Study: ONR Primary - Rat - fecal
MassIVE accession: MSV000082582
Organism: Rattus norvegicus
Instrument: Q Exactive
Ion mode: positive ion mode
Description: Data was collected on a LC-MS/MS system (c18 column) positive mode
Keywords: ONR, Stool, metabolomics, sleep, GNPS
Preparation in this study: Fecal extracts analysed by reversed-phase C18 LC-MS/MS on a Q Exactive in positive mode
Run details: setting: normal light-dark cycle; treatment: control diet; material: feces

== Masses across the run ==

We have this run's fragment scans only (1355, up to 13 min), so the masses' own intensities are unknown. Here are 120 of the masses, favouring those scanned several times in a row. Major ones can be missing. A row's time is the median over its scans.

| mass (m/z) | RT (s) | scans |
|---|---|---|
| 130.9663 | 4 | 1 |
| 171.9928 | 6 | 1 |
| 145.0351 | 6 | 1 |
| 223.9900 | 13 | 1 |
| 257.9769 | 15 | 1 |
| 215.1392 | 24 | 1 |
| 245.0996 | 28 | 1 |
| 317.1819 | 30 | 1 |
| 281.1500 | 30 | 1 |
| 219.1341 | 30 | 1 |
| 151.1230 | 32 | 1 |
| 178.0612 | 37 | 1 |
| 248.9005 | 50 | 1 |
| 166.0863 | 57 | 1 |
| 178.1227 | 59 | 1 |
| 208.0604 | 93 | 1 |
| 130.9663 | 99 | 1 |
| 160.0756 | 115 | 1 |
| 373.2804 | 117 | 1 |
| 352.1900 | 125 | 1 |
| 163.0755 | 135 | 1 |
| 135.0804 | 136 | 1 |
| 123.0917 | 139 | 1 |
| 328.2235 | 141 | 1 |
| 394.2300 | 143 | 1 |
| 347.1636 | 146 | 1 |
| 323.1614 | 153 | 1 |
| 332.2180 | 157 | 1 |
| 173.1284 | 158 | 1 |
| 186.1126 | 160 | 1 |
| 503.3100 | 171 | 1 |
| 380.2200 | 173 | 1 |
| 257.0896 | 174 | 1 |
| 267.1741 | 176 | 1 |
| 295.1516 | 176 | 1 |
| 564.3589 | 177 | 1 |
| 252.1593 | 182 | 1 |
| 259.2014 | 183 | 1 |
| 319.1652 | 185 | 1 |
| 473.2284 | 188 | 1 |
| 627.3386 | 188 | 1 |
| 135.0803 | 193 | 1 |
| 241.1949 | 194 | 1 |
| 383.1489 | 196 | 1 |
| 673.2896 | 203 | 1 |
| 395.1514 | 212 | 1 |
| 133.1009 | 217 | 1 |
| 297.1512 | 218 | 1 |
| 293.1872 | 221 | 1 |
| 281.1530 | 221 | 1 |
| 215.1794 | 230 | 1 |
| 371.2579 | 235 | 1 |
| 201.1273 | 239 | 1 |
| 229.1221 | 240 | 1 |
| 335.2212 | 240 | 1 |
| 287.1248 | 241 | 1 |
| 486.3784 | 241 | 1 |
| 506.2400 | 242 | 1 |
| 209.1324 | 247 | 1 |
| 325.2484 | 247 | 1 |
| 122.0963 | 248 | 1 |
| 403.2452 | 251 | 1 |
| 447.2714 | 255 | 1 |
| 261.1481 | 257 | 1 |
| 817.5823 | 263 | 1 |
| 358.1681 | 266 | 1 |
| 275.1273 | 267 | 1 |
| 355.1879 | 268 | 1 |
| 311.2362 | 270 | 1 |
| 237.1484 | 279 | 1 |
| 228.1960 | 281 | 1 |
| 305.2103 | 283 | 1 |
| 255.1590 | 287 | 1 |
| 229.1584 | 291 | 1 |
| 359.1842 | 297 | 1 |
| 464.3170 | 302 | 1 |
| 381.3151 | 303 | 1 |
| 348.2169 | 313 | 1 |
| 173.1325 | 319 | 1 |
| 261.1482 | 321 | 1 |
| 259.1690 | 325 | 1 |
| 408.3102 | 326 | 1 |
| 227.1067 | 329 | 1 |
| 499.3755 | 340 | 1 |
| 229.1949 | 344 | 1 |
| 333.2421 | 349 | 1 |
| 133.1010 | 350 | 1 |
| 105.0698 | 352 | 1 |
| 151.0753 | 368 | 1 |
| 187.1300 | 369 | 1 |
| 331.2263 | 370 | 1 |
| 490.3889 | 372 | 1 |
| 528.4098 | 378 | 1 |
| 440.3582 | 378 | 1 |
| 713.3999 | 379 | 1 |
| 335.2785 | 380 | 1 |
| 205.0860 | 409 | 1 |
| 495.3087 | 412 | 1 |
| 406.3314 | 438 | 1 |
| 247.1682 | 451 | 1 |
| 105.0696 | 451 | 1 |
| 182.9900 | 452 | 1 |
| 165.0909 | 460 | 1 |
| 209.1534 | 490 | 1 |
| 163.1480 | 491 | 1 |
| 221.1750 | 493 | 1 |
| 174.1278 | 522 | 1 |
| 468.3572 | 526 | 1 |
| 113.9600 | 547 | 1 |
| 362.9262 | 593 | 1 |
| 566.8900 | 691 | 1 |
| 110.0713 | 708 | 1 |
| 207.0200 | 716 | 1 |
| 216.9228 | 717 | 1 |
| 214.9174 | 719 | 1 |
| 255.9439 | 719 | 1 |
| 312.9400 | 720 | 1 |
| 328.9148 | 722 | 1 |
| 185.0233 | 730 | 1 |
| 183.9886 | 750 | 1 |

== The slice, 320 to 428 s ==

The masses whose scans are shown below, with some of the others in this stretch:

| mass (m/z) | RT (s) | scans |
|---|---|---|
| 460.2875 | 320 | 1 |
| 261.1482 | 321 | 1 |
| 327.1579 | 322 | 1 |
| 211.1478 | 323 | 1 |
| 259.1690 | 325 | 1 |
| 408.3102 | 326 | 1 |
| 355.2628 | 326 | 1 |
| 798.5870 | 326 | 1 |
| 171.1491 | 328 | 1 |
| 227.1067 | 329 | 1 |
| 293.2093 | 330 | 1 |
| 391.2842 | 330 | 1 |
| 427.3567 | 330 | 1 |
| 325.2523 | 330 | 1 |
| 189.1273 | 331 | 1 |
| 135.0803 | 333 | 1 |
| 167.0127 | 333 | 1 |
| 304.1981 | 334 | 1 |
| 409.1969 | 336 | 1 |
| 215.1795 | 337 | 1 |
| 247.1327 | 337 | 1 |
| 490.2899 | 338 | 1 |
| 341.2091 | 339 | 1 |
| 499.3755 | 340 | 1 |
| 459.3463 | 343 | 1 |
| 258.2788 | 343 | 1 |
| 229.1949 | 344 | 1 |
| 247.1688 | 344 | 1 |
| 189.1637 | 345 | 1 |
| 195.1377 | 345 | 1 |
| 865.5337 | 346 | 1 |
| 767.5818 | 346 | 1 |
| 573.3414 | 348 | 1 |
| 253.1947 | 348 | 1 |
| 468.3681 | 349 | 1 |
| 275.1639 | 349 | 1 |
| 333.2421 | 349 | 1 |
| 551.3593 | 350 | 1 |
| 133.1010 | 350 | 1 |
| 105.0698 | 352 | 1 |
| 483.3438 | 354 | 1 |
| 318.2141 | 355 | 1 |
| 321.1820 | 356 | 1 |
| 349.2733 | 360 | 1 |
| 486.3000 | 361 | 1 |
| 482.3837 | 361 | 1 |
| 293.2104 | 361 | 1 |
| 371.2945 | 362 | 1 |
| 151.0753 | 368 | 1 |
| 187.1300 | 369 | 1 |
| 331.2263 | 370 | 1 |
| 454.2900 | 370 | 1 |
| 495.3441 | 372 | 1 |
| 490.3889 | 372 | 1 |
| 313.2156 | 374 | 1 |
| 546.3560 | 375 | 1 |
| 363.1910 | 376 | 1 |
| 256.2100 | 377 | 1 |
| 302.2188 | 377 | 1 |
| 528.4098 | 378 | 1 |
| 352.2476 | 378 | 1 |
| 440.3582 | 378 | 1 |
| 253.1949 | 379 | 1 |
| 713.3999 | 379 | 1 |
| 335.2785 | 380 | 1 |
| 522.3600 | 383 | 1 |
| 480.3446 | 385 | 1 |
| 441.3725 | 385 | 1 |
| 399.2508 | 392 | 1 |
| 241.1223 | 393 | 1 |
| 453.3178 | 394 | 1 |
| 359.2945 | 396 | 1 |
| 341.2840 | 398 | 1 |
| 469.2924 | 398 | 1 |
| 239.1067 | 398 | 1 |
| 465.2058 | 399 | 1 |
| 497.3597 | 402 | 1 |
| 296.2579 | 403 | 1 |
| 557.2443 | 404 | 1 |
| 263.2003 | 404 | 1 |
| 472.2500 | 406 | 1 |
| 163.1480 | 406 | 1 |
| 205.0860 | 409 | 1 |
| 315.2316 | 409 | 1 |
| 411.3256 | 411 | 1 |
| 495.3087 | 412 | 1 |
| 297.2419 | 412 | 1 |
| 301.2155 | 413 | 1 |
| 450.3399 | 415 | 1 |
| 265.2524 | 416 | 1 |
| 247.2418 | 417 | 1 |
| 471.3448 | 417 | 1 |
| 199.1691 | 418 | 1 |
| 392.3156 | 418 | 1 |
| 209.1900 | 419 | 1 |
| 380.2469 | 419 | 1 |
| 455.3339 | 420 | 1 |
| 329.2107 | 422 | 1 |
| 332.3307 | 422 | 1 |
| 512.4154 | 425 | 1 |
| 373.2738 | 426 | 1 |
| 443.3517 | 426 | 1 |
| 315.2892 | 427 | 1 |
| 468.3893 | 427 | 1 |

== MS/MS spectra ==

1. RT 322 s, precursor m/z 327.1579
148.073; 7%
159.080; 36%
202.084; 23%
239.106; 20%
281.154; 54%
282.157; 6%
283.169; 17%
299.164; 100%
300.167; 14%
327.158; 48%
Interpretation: The ion is C20H23O4+. Confidence 1.00.
Candidates for C20H22O4 [M+H]+, with the chance of each:
- triptonolide, CC(C)c1ccc2c(c1O)C(=O)CC1C3=C(CCC21C)C(=O)OC3 23%
- CC(C)C1=CC2=CC3OC(=O)C4(C)CCC=C(C2=C(O)C1=O)C34C 11%
- CC(C)c1cc2c(cc1O)C1(C)CCCC3(C)C(=O)OC(=C31)C2=O 9%
- Triptoquinonide, CC(C)C1=CC(=O)C2=C(CCC3C4=C(CCC23C)C(=O)OC4)C1=O 5%
- something else 52%
Peaks:
- m/z 327.158 C20H23O4+ precursor
- m/z 299.164 C19H23O3+ (loss of CO)
- m/z 283.169 C19H23O2+ (loss of CO2)
- m/z 281.154 C19H21O2+ (loss of CH2O2)
- m/z 239.106 C16H15O2+ (loss of C4H8O2)
- m/z 159.080 C11H11O+

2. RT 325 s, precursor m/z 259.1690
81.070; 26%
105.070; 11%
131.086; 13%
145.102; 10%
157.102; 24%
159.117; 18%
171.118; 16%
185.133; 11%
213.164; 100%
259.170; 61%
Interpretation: The ion is C17H23O2+. Confidence 1.00.
Candidates for C17H22O2 [M+H]+, with the chance of each:
- C=C1CCC2C(OC(=O)C23CC3C)C2C(=C)CCC12 10%
- something else 90%
Peaks:
- m/z 259.170 C17H23O2+ precursor
- m/z 213.164 C16H21+ (loss of CH2O2)
- m/z 185.133 C14H17+ (loss of C3H6O2)
- m/z 171.118 C13H15+ (loss of C4H8O2)
- m/z 159.117 C12H15+
- m/z 157.102 C12H13+
- m/z 145.102 C11H13+
- m/z 131.086 C10H11+
- m/z 105.070 C8H9+
- m/z 81.070 C6H9+

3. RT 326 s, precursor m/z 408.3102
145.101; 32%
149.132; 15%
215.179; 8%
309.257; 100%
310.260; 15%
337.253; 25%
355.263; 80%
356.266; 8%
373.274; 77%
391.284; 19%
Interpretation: Formula C24H38O4, ion [M+NH4]+. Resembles 12-Ketolithocholic acid (CC(CCC(=O)O)C1CCC2C3CCC4CC(O)CCC4(C)C3CC(=O)C12C) but not peak for peak; possibly an isomer. Class: Lipids and lipid-like molecules > Steroids and steroid derivatives.
Peaks:
- m/z 391.284 C24H39O4+ (loss of NH3)
- m/z 373.274 C24H37O3+ (loss of H2O + NH3)
- m/z 355.263 C24H35O2+ (loss of 2 H2O + NH3)
- m/z 337.253 C24H33O+
- m/z 309.257 C23H33+
- m/z 215.179 C16H23+
- m/z 149.132 C11H17+
- m/z 145.101 C11H13+

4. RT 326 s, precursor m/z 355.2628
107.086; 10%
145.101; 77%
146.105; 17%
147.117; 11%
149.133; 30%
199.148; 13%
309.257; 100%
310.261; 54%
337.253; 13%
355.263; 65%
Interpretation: [M+H-2H2O]+ of C24H38O4; a weak lead is 12-Ketolithocholic acid, CC(CCC(=O)O)C1CCC2C3CCC4CC(O)CCC4(C)C3CC(=O)C12C or something close to it. Confidence 0.68. Class: Steroids and steroid derivatives.
Candidates for C24H38O4 [M+H-2H2O]+, with the chance of each:
- 12-Ketolithocholic acid, CC(CCC(=O)O)C1CCC2C3CCC4CC(O)CCC4(C)C3CC(=O)C12C 29%
- something else 71%
Peaks:
- m/z 355.263 C24H35O2+ precursor
- m/z 337.253 C24H33O+ (loss of H2O)
- m/z 309.257 C23H33+ (loss of CH2O2)
- m/z 199.148 C15H19+
- m/z 149.133 C11H17+
- m/z 147.117 C11H15+
- m/z 145.101 C11H13+
- m/z 107.086 C8H11+

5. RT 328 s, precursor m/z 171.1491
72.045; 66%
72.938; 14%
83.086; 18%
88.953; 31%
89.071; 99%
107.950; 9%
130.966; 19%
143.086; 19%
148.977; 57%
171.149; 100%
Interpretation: The ion is C9H19N2O+. Confidence 0.96.
Candidates for C9H18N2O [M+H]+, with the chance of each:
- 3-Cyclohexyl-1,1-dimethylurea, CN(C)C(=O)NC1CCCCC1 37%
- something else 63%
Peaks:
- m/z 171.149 C9H19N2O+ precursor
- m/z 89.071 C3H9N2O+ (loss of C6H10)
- m/z 83.086 C6H11+ (loss of C3H8N2O)
- m/z 72.045 C3H6NO+ (loss of C6H13N)

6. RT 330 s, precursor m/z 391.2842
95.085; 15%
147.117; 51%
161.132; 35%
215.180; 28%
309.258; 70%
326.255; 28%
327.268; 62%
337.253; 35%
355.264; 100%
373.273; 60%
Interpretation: Appears at about the same time as scan 3, and together they fit one molecule, C24H38O4, as [M+NH4]+ there and [M+H]+ here. So this ion is probably C24H39O4+.
Peaks:
- m/z 373.273 C24H37O3+ (loss of H2O)
- m/z 355.264 C24H35O2+ (loss of 2 H2O)
- m/z 337.253 C24H33O+ (loss of 3 H2O)
- m/z 327.268 C23H35O+ (loss of CH2O2 + H2O)
- m/z 309.258 C23H33+
- m/z 215.180 C16H23+
- m/z 161.132 C12H17+
- m/z 147.117 C11H15+
- m/z 95.085 C7H11+

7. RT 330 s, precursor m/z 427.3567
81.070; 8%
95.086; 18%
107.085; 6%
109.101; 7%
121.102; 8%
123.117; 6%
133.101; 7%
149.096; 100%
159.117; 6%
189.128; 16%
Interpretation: The ion is C29H47O2+. Confidence 1.00. Class: Prenol lipids.
Peaks:
- m/z 189.128 C13H17O+
- m/z 159.117 C12H15+
- m/z 149.096 C10H13O+
- m/z 133.101 C10H13+
- m/z 123.117 C9H15+
- m/z 121.102 C9H13+
- m/z 109.101 C8H13+
- m/z 107.085 C8H11+
- m/z 95.086 C7H11+
- m/z 81.070 C6H9+

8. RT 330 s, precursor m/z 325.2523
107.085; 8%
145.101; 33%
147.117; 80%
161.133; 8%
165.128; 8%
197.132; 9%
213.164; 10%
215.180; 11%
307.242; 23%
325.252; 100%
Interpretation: The ion is C23H33O+. Confidence 0.99.
Peaks:
- m/z 325.252 C23H33O+ precursor
- m/z 307.242 C23H31+ (loss of H2O)
- m/z 215.180 C16H23+
- m/z 213.164 C16H21+
- m/z 197.132 C15H17+
- m/z 165.128 C11H17O+
- m/z 161.133 C12H17+
- m/z 147.117 C11H15+
- m/z 145.101 C11H13+
- m/z 107.085 C8H11+

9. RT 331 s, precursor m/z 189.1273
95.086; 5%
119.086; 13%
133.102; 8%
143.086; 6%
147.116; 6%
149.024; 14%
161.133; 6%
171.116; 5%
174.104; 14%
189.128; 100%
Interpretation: The ion is C13H17O+. Possibly formed in the source. Confidence 1.00.
Peaks:
- m/z 189.128 C13H17O+ precursor
- m/z 174.104 C12H14O+•
- m/z 171.116 C13H15+ (loss of H2O)
- m/z 161.133 C12H17+ (loss of CO)
- m/z 147.116 C11H15+ (loss of C2H2O)
- m/z 143.086 C11H11+ (loss of C2H6O)
- m/z 133.102 C10H13+ (loss of C3H4O)
- m/z 119.086 C9H11+ (loss of C4H6O)
- m/z 95.086 C7H11+ (loss of C6H6O)

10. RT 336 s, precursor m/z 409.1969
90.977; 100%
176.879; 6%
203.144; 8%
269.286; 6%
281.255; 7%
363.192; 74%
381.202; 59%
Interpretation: Precursor loses CO to 381.202, CH2O2 to 363.192.

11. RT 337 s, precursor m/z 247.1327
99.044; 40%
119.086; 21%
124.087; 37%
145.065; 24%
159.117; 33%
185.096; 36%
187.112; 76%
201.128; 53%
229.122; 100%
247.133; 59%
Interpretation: The ion is C15H19O3+. Confidence 1.00.
Peaks:
- m/z 247.133 C15H19O3+ precursor
- m/z 229.122 C15H17O2+ (loss of H2O)
- m/z 201.128 C14H17O+ (loss of CH2O2)
- m/z 187.112 C13H15O+ (loss of C2H4O2)
- m/z 185.096 C13H13O+ (loss of C2H6O2)
- m/z 159.117 C12H15+ (loss of C3H4O3)
- m/z 145.065 C10H9O+
- m/z 119.086 C9H11+
- m/z 99.044 C5H7O2+

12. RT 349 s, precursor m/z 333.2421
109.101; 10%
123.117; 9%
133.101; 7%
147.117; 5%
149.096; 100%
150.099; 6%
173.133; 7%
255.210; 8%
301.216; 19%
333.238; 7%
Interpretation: C21H33O3+; most likely C21H32O3 as [M+H]+. No structure assigned. Confidence 0.71.
Candidates for C21H32O3 [M+H]+, with the chance of each:
- C=C1CC23CCC4C(C)(C(=O)O)CCCC4(C)C2CCC1(OC)C3 15%
- COC(=O)C1(C)CCCC2(C)C3=C(CCC12)C(C(C)C)=C(O)CC3 4%
- COC1CC2C(=CCC3C(C)(C(=O)O)CCCC23C)C=C1C(C)C 4%
- something else 77%
Peaks:
- m/z 301.216 C20H29O2+ (loss of CH4O)
- m/z 255.210 C19H27+ (loss of C2H6O3)
- m/z 173.133 C13H17+
- m/z 149.096 C10H13O+
- m/z 147.117 C11H15+
- m/z 133.101 C10H13+
- m/z 123.117 C9H15+
- m/z 109.101 C8H13+

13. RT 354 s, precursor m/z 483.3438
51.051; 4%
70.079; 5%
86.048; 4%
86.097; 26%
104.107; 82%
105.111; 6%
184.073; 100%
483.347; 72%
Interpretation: Low-mass fragments fit 104.107 C5H14NO+, 86.097 C5H12N+. Often a marker: 104.107 (choline); isomers are possible.

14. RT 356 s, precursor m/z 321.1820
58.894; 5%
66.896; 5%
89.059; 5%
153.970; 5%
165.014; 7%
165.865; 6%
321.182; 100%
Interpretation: The ion is C20H26NaO2+. This ion alone may not settle the call.

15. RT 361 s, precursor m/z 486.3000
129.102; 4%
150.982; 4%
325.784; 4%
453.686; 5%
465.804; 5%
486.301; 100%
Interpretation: Ion formula probably C27H45NNaO3S+. This ion alone may not settle the call.

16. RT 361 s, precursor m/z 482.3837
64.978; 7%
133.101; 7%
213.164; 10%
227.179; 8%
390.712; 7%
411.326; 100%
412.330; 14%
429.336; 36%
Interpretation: C28H52NO5+; most likely C28H48O5 as [M+NH4]+. No structure assigned. Confidence 0.93. Class: Steroids and steroid derivatives.
Candidates for C28H48O5 [M+NH4]+, with the chance of each:
- CC(CCC(C)C1CCC2C3C(O)CC4CC(O)CCC4(C)C3CC(O)C12C)C(C)C(=O)O 6%
- CCCCC1(O)CC2CC(O)CCC2(C)C2CC(O)C3(C)C(C(C)CCC(=O)O)CCC3C21 5%
- CC(CCCC(C)C1CCC2C3C(O)CC4CC(O)CCC4(C)C3CC(O)C12C)CC(=O)O 3%
- something else 86%
Peaks:
- m/z 429.336 C28H45O3+ (loss of 2 H2O + NH3)
- m/z 411.326 C28H43O2+
- m/z 227.179 C17H23+
- m/z 213.164 C16H21+
- m/z 133.101 C10H13+

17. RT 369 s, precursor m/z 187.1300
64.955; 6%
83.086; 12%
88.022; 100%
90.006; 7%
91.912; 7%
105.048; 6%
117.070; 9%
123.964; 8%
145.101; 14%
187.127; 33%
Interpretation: Unassigned.

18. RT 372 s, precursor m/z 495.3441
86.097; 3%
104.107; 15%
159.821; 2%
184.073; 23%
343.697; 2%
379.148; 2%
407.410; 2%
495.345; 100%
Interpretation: Low-mass fragments fit 104.107 C5H14NO+, 86.097 C5H12N+. Often a marker: 104.107 (choline); isomers are possible.

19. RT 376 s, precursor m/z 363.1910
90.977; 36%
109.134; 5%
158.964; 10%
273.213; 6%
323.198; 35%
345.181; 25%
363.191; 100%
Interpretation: Ion formula probably C19H27N2O5+. A better scan would help confirm this. Confidence 0.71.
Peaks:
- m/z 363.191 C19H27N2O5+ precursor
- m/z 345.181 C19H25N2O4+ (loss of H2O)

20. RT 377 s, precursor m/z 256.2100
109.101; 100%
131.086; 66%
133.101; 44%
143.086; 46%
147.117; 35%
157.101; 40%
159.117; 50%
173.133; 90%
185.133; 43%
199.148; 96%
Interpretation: Low-mass fragments fit 109.101 C8H13+.

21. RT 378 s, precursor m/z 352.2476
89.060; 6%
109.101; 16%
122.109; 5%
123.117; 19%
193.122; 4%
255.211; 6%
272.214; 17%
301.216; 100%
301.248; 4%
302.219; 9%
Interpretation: Ion formula probably C20H34NO4+.

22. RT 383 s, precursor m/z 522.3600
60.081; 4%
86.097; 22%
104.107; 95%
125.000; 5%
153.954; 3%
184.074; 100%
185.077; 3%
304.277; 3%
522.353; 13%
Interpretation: Low-mass fragments fit 104.107 C5H14NO+, 86.097 C5H12N+. Often a marker: 104.107 (choline); isomers are possible.

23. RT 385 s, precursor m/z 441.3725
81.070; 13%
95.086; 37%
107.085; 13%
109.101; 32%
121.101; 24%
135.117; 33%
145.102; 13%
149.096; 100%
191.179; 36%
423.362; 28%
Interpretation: The ion is C30H49O2+. Confidence 1.00.
Peaks:
- m/z 423.362 C30H47O+ (loss of H2O)
- m/z 191.179 C14H23+
- m/z 149.096 C10H13O+
- m/z 145.102 C11H13+
- m/z 135.117 C10H15+
- m/z 121.101 C9H13+
- m/z 109.101 C8H13+
- m/z 107.085 C8H11+
- m/z 95.086 C7H11+
- m/z 81.070 C6H9+

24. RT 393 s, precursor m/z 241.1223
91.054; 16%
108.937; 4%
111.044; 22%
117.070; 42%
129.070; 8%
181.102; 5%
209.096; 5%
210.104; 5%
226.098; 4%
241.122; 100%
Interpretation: The ion is C16H17O2+. Confidence 1.00.
Peaks:
- m/z 241.122 C16H17O2+ precursor
- m/z 210.104 C15H14O+•
- m/z 209.096 C15H13O+ (loss of CH4O)
- m/z 181.102 C14H13+ (loss of C2H4O2)
- m/z 129.070 C10H9+
- m/z 117.070 C9H9+
- m/z 111.044 C6H7O2+
- m/z 91.054 C7H7+

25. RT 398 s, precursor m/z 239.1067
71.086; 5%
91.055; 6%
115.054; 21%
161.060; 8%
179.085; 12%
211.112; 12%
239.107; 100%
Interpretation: The ion is C16H15O2+. Confidence 1.00.
Peaks:
- m/z 239.107 C16H15O2+ precursor
- m/z 211.112 C15H15O+ (loss of CO)
- m/z 179.085 C14H11+ (loss of C2H4O2)
- m/z 161.060 C10H9O2+ (loss of C6H6)
- m/z 115.054 C9H7+
- m/z 91.055 C7H7+

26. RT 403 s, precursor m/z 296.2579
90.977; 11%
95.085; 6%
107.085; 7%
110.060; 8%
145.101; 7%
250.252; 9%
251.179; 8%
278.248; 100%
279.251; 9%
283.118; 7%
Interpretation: C18H34NO2+; most likely C18H33NO2 as [M+H]+. No structure assigned. Confidence 0.81.
Peaks:
- m/z 278.248 C18H32NO+ (loss of H2O)
- m/z 250.252 C17H32N+ (loss of CH2O2)
- m/z 145.101 C11H13+
- m/z 110.060 C6H8NO+
- m/z 107.085 C8H11+
- m/z 95.085 C7H11+

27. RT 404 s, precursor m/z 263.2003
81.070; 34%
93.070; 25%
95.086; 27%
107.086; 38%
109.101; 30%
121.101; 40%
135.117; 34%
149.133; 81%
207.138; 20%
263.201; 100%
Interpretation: The ion is C17H27O2+. Confidence 1.00. Class: Prenol lipids.
Peaks:
- m/z 263.201 C17H27O2+ precursor
- m/z 207.138 C13H19O2+ (loss of C4H8)
- m/z 149.133 C11H17+
- m/z 135.117 C10H15+
- m/z 121.101 C9H13+
- m/z 109.101 C8H13+
- m/z 107.086 C8H11+
- m/z 95.086 C7H11+
- m/z 93.070 C7H9+
- m/z 81.070 C6H9+

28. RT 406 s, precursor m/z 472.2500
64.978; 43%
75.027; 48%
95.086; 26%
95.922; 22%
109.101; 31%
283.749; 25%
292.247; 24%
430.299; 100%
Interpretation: Low-mass fragments fit 109.101 C8H13+, 95.086 C7H11+.

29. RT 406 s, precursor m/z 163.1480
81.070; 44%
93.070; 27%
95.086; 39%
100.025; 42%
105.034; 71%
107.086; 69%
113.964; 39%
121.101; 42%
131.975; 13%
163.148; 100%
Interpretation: The ion is C12H19+. Confidence 0.99.
Peaks:
- m/z 163.148 C12H19+ precursor
- m/z 121.101 C9H13+ (loss of C3H6)
- m/z 107.086 C8H11+ (loss of C4H8)
- m/z 95.086 C7H11+ (loss of C5H8)
- m/z 93.070 C7H9+ (loss of C5H10)
- m/z 81.070 C6H9+ (loss of C6H10)

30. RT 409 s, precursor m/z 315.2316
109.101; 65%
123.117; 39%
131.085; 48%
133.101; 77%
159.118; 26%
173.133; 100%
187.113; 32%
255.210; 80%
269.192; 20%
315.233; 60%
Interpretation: C21H31O2+; most likely C21H30O2 as [M+H]+. No structure assigned. Confidence 0.78. Class: Prenol lipids.
Candidates for C21H30O2 [M+H]+, with the chance of each:
- Methyl dehydroabietate, COC(=O)C1(C)CCCC2(C)c3ccc(C(C)C)cc3CCC12 28%
- Cc1cc2c(cc1C(C)C)CCC1C(C)(C(=O)O)CCCC21C 3%
- something else 69%
Peaks:
- m/z 315.233 C21H31O2+ precursor
- m/z 255.210 C19H27+ (loss of C2H4O2)
- m/z 187.113 C13H15O+
- m/z 173.133 C13H17+
- m/z 159.118 C12H15+
- m/z 133.101 C10H13+
- m/z 131.085 C10H11+
- m/z 123.117 C9H15+
- m/z 109.101 C8H13+

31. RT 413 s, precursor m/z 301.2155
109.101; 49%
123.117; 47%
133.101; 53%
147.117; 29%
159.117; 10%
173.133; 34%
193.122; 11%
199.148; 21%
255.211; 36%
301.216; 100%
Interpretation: The ion is C20H29O2+. Confidence 1.00. Class: Prenol lipids.
Peaks:
- m/z 301.216 C20H29O2+ precursor
- m/z 255.211 C19H27+ (loss of CH2O2)
- m/z 199.148 C15H19+
- m/z 193.122 C12H17O2+
- m/z 173.133 C13H17+
- m/z 159.117 C12H15+
- m/z 147.117 C11H15+
- m/z 133.101 C10H13+
- m/z 123.117 C9H15+
- m/z 109.101 C8H13+

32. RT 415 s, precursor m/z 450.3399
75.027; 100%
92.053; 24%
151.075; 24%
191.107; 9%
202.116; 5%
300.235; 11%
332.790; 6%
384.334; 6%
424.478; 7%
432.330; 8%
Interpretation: C27H48NO2S+; most likely C27H47NO2S as [M+H]+. No structure assigned. Confidence 0.96. Class: Steroids and steroid derivatives.
Candidates for C27H47NO2S [M+H]+, with the chance of each:
- CSCCNC(=O)CCC(C)C1CCC2C3CCC4CC(O)CCC4(C)C3CCC12C (in silico) 21%
- something else 79%
Peaks:
- m/z 432.330 C27H46NOS+ (loss of H2O)
- m/z 300.235 C17H34NOS+
- m/z 191.107 C12H15O2+
- m/z 151.075 C9H11O2+
- m/z 92.053 C3H10NS+
- m/z 75.027 C3H7S+

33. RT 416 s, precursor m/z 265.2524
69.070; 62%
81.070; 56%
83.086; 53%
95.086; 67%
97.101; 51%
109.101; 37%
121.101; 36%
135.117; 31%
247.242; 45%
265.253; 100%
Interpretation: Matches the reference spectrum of FA 18:1: C18H34O2, ion [M+H-H2O]+. The chain is known only by its carbons and double bonds. (fatty acid).
Peaks:
- m/z 265.253 C18H33O+ precursor
- m/z 247.242 C18H31+ (loss of H2O)
- m/z 135.117 C10H15+
- m/z 121.101 C9H13+
- m/z 109.101 C8H13+
- m/z 97.101 C7H13+
- m/z 95.086 C7H11+
- m/z 83.086 C6H11+
- m/z 81.070 C6H9+
- m/z 69.070 C5H9+

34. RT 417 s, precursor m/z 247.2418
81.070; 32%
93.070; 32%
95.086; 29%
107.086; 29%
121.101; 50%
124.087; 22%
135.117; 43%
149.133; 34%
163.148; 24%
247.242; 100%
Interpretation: Appears at about the same time as scan 33, and together they fit one molecule, C18H34O2, as [M+H-H2O]+ there and [M+H-2H2O]+ here. So this ion is probably C18H31+.
Peaks:
- m/z 247.242 C18H31+ precursor
- m/z 163.148 C12H19+ (loss of C6H12)
- m/z 149.133 C11H17+ (loss of C7H14)
- m/z 135.117 C10H15+
- m/z 121.101 C9H13+
- m/z 107.086 C8H11+
- m/z 95.086 C7H11+
- m/z 93.070 C7H9+
- m/z 81.070 C6H9+

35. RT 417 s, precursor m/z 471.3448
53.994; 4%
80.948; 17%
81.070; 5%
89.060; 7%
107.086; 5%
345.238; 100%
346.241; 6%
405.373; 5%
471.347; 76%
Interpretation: Ion formula probably C28H48NaO4+.

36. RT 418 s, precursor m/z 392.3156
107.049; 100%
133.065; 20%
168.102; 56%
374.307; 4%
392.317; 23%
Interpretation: C24H42NO3+; most likely C24H41NO3 as [M+H]+. No structure assigned. Confidence 0.99. Class: Benzene and substituted derivatives.
Candidates for C24H41NO3 [M+H]+, with the chance of each:
- CCCCCCCCCCCCCCC(=O)NC(CO)Cc1ccc(O)cc1 (in silico) 16%
- something else 84%
Peaks:
- m/z 392.317 C24H42NO3+ precursor
- m/z 374.307 C24H40NO2+ (loss of H2O)
- m/z 168.102 C9H14NO2+
- m/z 133.065 C9H9O+
- m/z 107.049 C7H7O+

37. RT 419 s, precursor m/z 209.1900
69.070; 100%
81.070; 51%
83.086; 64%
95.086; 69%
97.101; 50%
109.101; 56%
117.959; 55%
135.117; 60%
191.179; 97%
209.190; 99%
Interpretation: The ion is C14H25O+. Confidence 1.00. Class: Fatty Acyls.
Peaks:
- m/z 209.190 C14H25O+ precursor
- m/z 191.179 C14H23+ (loss of H2O)
- m/z 135.117 C10H15+ (loss of C4H10O)
- m/z 109.101 C8H13+
- m/z 97.101 C7H13+
- m/z 95.086 C7H11+
- m/z 83.086 C6H11+
- m/z 81.070 C6H9+
- m/z 69.070 C5H9+

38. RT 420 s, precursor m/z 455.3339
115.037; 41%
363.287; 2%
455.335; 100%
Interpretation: C24H48NaO6+; most likely C24H48O6 as [M+Na]+. No structure assigned. Confidence 1.00. Class: Fatty Acyls.
Peaks:
- m/z 455.335 C24H48NaO6+ precursor
- m/z 363.287 C21H40NaO3+ (loss of C3H8O3)
- m/z 115.037 C3H8NaO3+

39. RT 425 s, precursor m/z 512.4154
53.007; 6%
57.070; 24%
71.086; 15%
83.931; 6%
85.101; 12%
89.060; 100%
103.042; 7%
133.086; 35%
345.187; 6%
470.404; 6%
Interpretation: C26H58NO8+; most likely C26H54O8 as [M+NH4]+. No structure assigned. Confidence 0.94. Class: Organooxygen compounds.
Candidates for C26H54O8 [M+NH4]+, with the chance of each:
- Dodecylheptaglycol, CCCCCCCCCCCCOCCOCCOCCOCCOCCOCCOCCO 53%
- something else 47%
Peaks:
- m/z 133.086 C6H13O3+
- m/z 89.060 C4H9O2+
- m/z 85.101 C6H13+
- m/z 71.086 C5H11+
- m/z 57.070 C4H9+

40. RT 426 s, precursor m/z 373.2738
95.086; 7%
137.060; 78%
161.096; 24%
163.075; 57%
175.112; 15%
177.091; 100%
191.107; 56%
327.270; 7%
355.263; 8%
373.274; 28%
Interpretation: The ion is C24H37O3+. Confidence 0.99.
Peaks:
- m/z 373.274 C24H37O3+ precursor
- m/z 355.263 C24H35O2+ (loss of H2O)
- m/z 327.270 C23H35O+ (loss of CH2O2)
- m/z 191.107 C12H15O2+
- m/z 177.091 C11H13O2+
- m/z 175.112 C12H15O+
- m/z 163.075 C10H11O2+
- m/z 161.096 C11H13O+
- m/z 137.060 C8H9O2+
- m/z 95.086 C7H11+

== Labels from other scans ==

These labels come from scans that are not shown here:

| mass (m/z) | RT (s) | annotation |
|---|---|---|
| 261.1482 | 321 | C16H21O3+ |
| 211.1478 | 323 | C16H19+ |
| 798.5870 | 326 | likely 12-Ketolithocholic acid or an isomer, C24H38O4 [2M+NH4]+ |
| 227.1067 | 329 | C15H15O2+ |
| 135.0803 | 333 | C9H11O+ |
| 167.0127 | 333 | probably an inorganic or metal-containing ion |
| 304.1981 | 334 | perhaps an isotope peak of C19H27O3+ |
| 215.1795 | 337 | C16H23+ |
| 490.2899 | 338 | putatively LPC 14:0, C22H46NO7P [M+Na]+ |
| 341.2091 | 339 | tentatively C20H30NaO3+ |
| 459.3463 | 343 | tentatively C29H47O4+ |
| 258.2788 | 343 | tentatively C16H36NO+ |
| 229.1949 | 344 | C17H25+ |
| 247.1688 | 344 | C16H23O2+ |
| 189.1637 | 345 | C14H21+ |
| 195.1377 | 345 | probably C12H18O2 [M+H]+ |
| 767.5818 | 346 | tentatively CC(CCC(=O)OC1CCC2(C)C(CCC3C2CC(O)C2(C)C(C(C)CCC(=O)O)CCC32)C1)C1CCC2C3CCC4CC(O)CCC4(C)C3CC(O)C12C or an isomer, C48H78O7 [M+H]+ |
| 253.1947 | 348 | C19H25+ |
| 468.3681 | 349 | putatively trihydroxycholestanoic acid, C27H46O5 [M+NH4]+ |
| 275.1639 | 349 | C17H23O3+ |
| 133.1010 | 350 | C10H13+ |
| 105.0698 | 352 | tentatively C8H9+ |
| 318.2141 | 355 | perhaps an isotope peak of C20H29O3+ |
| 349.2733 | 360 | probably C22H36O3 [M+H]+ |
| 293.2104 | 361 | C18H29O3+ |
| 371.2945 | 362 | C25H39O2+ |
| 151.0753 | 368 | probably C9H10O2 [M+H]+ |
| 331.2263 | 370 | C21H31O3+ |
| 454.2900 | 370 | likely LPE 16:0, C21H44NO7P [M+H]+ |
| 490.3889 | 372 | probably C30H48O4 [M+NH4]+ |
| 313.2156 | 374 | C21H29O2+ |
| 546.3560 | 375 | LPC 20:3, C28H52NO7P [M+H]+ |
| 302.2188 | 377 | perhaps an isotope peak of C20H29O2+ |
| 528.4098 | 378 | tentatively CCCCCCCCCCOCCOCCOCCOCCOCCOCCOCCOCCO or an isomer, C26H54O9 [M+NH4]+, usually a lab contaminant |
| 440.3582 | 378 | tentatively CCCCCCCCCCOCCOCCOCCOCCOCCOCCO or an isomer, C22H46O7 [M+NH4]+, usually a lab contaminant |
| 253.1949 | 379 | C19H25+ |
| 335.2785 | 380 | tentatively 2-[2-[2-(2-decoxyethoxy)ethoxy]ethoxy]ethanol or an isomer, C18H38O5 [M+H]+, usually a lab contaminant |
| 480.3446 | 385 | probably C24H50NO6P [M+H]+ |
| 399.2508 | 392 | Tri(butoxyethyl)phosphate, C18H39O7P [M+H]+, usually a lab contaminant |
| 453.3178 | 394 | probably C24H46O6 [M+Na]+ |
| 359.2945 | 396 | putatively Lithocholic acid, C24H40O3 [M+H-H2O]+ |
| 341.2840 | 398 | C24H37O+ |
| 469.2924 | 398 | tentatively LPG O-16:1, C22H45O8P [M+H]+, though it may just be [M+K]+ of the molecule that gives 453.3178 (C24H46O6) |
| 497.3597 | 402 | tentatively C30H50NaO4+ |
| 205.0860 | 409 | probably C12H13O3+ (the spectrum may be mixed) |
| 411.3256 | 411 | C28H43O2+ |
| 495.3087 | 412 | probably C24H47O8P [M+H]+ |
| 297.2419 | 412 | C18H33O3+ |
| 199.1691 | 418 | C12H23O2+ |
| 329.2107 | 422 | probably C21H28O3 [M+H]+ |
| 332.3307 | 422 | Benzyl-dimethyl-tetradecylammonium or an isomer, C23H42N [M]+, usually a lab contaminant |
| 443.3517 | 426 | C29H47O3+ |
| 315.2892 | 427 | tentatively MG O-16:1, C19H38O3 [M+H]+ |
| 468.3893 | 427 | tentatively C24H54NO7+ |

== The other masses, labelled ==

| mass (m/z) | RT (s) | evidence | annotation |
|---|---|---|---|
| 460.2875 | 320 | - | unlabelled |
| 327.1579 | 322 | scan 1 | C20H23O4+ |
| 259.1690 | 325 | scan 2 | C17H23O2+ |
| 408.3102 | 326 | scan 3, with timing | probably [M+NH4]+ of the molecule that gives 798.5870 (likely 12-Ketolithocholic acid or an isomer) |
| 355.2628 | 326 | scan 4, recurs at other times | tentatively 12-Ketolithocholic acid or an isomer, C24H38O4 [M+H-2H2O]+ (perhaps background, or a peak's tail) |
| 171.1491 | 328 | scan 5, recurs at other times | C9H19N2O+ (perhaps background, or a peak's tail) |
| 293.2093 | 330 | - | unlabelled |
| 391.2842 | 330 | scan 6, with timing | probably [M+H]+ of the molecule that gives 798.5870 (likely 12-Ketolithocholic acid or an isomer) |
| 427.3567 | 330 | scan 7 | C29H47O2+ |
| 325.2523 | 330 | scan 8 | C23H33O+ |
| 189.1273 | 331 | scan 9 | C13H17O+ |
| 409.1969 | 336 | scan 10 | unlabelled |
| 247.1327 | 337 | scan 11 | C15H19O3+ |
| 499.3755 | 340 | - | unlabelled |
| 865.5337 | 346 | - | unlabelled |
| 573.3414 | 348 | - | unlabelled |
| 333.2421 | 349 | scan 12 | probably C21H32O3 [M+H]+ |
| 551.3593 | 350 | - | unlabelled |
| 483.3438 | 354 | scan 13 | unlabelled |
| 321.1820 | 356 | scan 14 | probably C20H26NaO2+ |
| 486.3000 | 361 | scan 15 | tentatively C27H45NNaO3S+ |
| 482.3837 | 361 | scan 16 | probably C28H48O5 [M+NH4]+ |
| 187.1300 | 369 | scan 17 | unlabelled |
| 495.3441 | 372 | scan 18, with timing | probably [M+Na]+ of the molecule that gives 490.3889 (C30H48O4) |
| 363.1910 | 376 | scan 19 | tentatively C19H27N2O5+ |
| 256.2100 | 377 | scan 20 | unlabelled |
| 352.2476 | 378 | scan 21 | tentatively C20H34NO4+ |
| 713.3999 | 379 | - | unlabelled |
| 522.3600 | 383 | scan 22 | unlabelled |
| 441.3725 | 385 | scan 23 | C30H49O2+ |
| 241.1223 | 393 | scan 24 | C16H17O2+ |
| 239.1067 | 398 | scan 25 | C16H15O2+ |
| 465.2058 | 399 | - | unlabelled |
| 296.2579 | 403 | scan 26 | probably C18H33NO2 [M+H]+ |
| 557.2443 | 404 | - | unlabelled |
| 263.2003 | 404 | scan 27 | C17H27O2+ |
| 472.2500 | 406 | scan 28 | unlabelled |
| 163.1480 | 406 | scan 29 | C12H19+ |
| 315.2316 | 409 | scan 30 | probably C21H30O2 [M+H]+ |
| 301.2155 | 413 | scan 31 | C20H29O2+ |
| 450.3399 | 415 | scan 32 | probably C27H47NO2S [M+H]+ |
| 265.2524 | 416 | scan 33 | putatively FA 18:1, C18H34O2 [M+H-H2O]+ |
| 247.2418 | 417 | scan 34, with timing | probably [M+H-2H2O]+ of the molecule that gives 265.2524 (putatively FA 18:1) |
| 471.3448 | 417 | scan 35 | tentatively C28H48NaO4+ |
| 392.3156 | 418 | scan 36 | probably C24H41NO3 [M+H]+ |
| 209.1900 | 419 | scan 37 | C14H25O+ |
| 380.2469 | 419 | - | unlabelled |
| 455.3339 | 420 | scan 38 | probably C24H48O6 [M+Na]+ |
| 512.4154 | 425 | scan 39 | probably C26H54O8 [M+NH4]+ |
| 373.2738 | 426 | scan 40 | C24H37O3+ |

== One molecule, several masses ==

- At 326 s, 3 masses probably come from one molecule, likely 12-Ketolithocholic acid or an isomer (C24H38O4): 798.5870 [2M+NH4]+, 391.2842 [M+H]+ and 408.3102 [M+NH4]+.
- At 372 s, 2 masses probably come from one molecule, C30H48O4: 490.3889 [M+NH4]+ and 495.3441 [M+Na]+.
- At 416 s, 2 masses probably come from one molecule, putatively FA 18:1 (C18H34O2): 265.2524 [M+H-H2O]+ and 247.2418 [M+H-2H2O]+.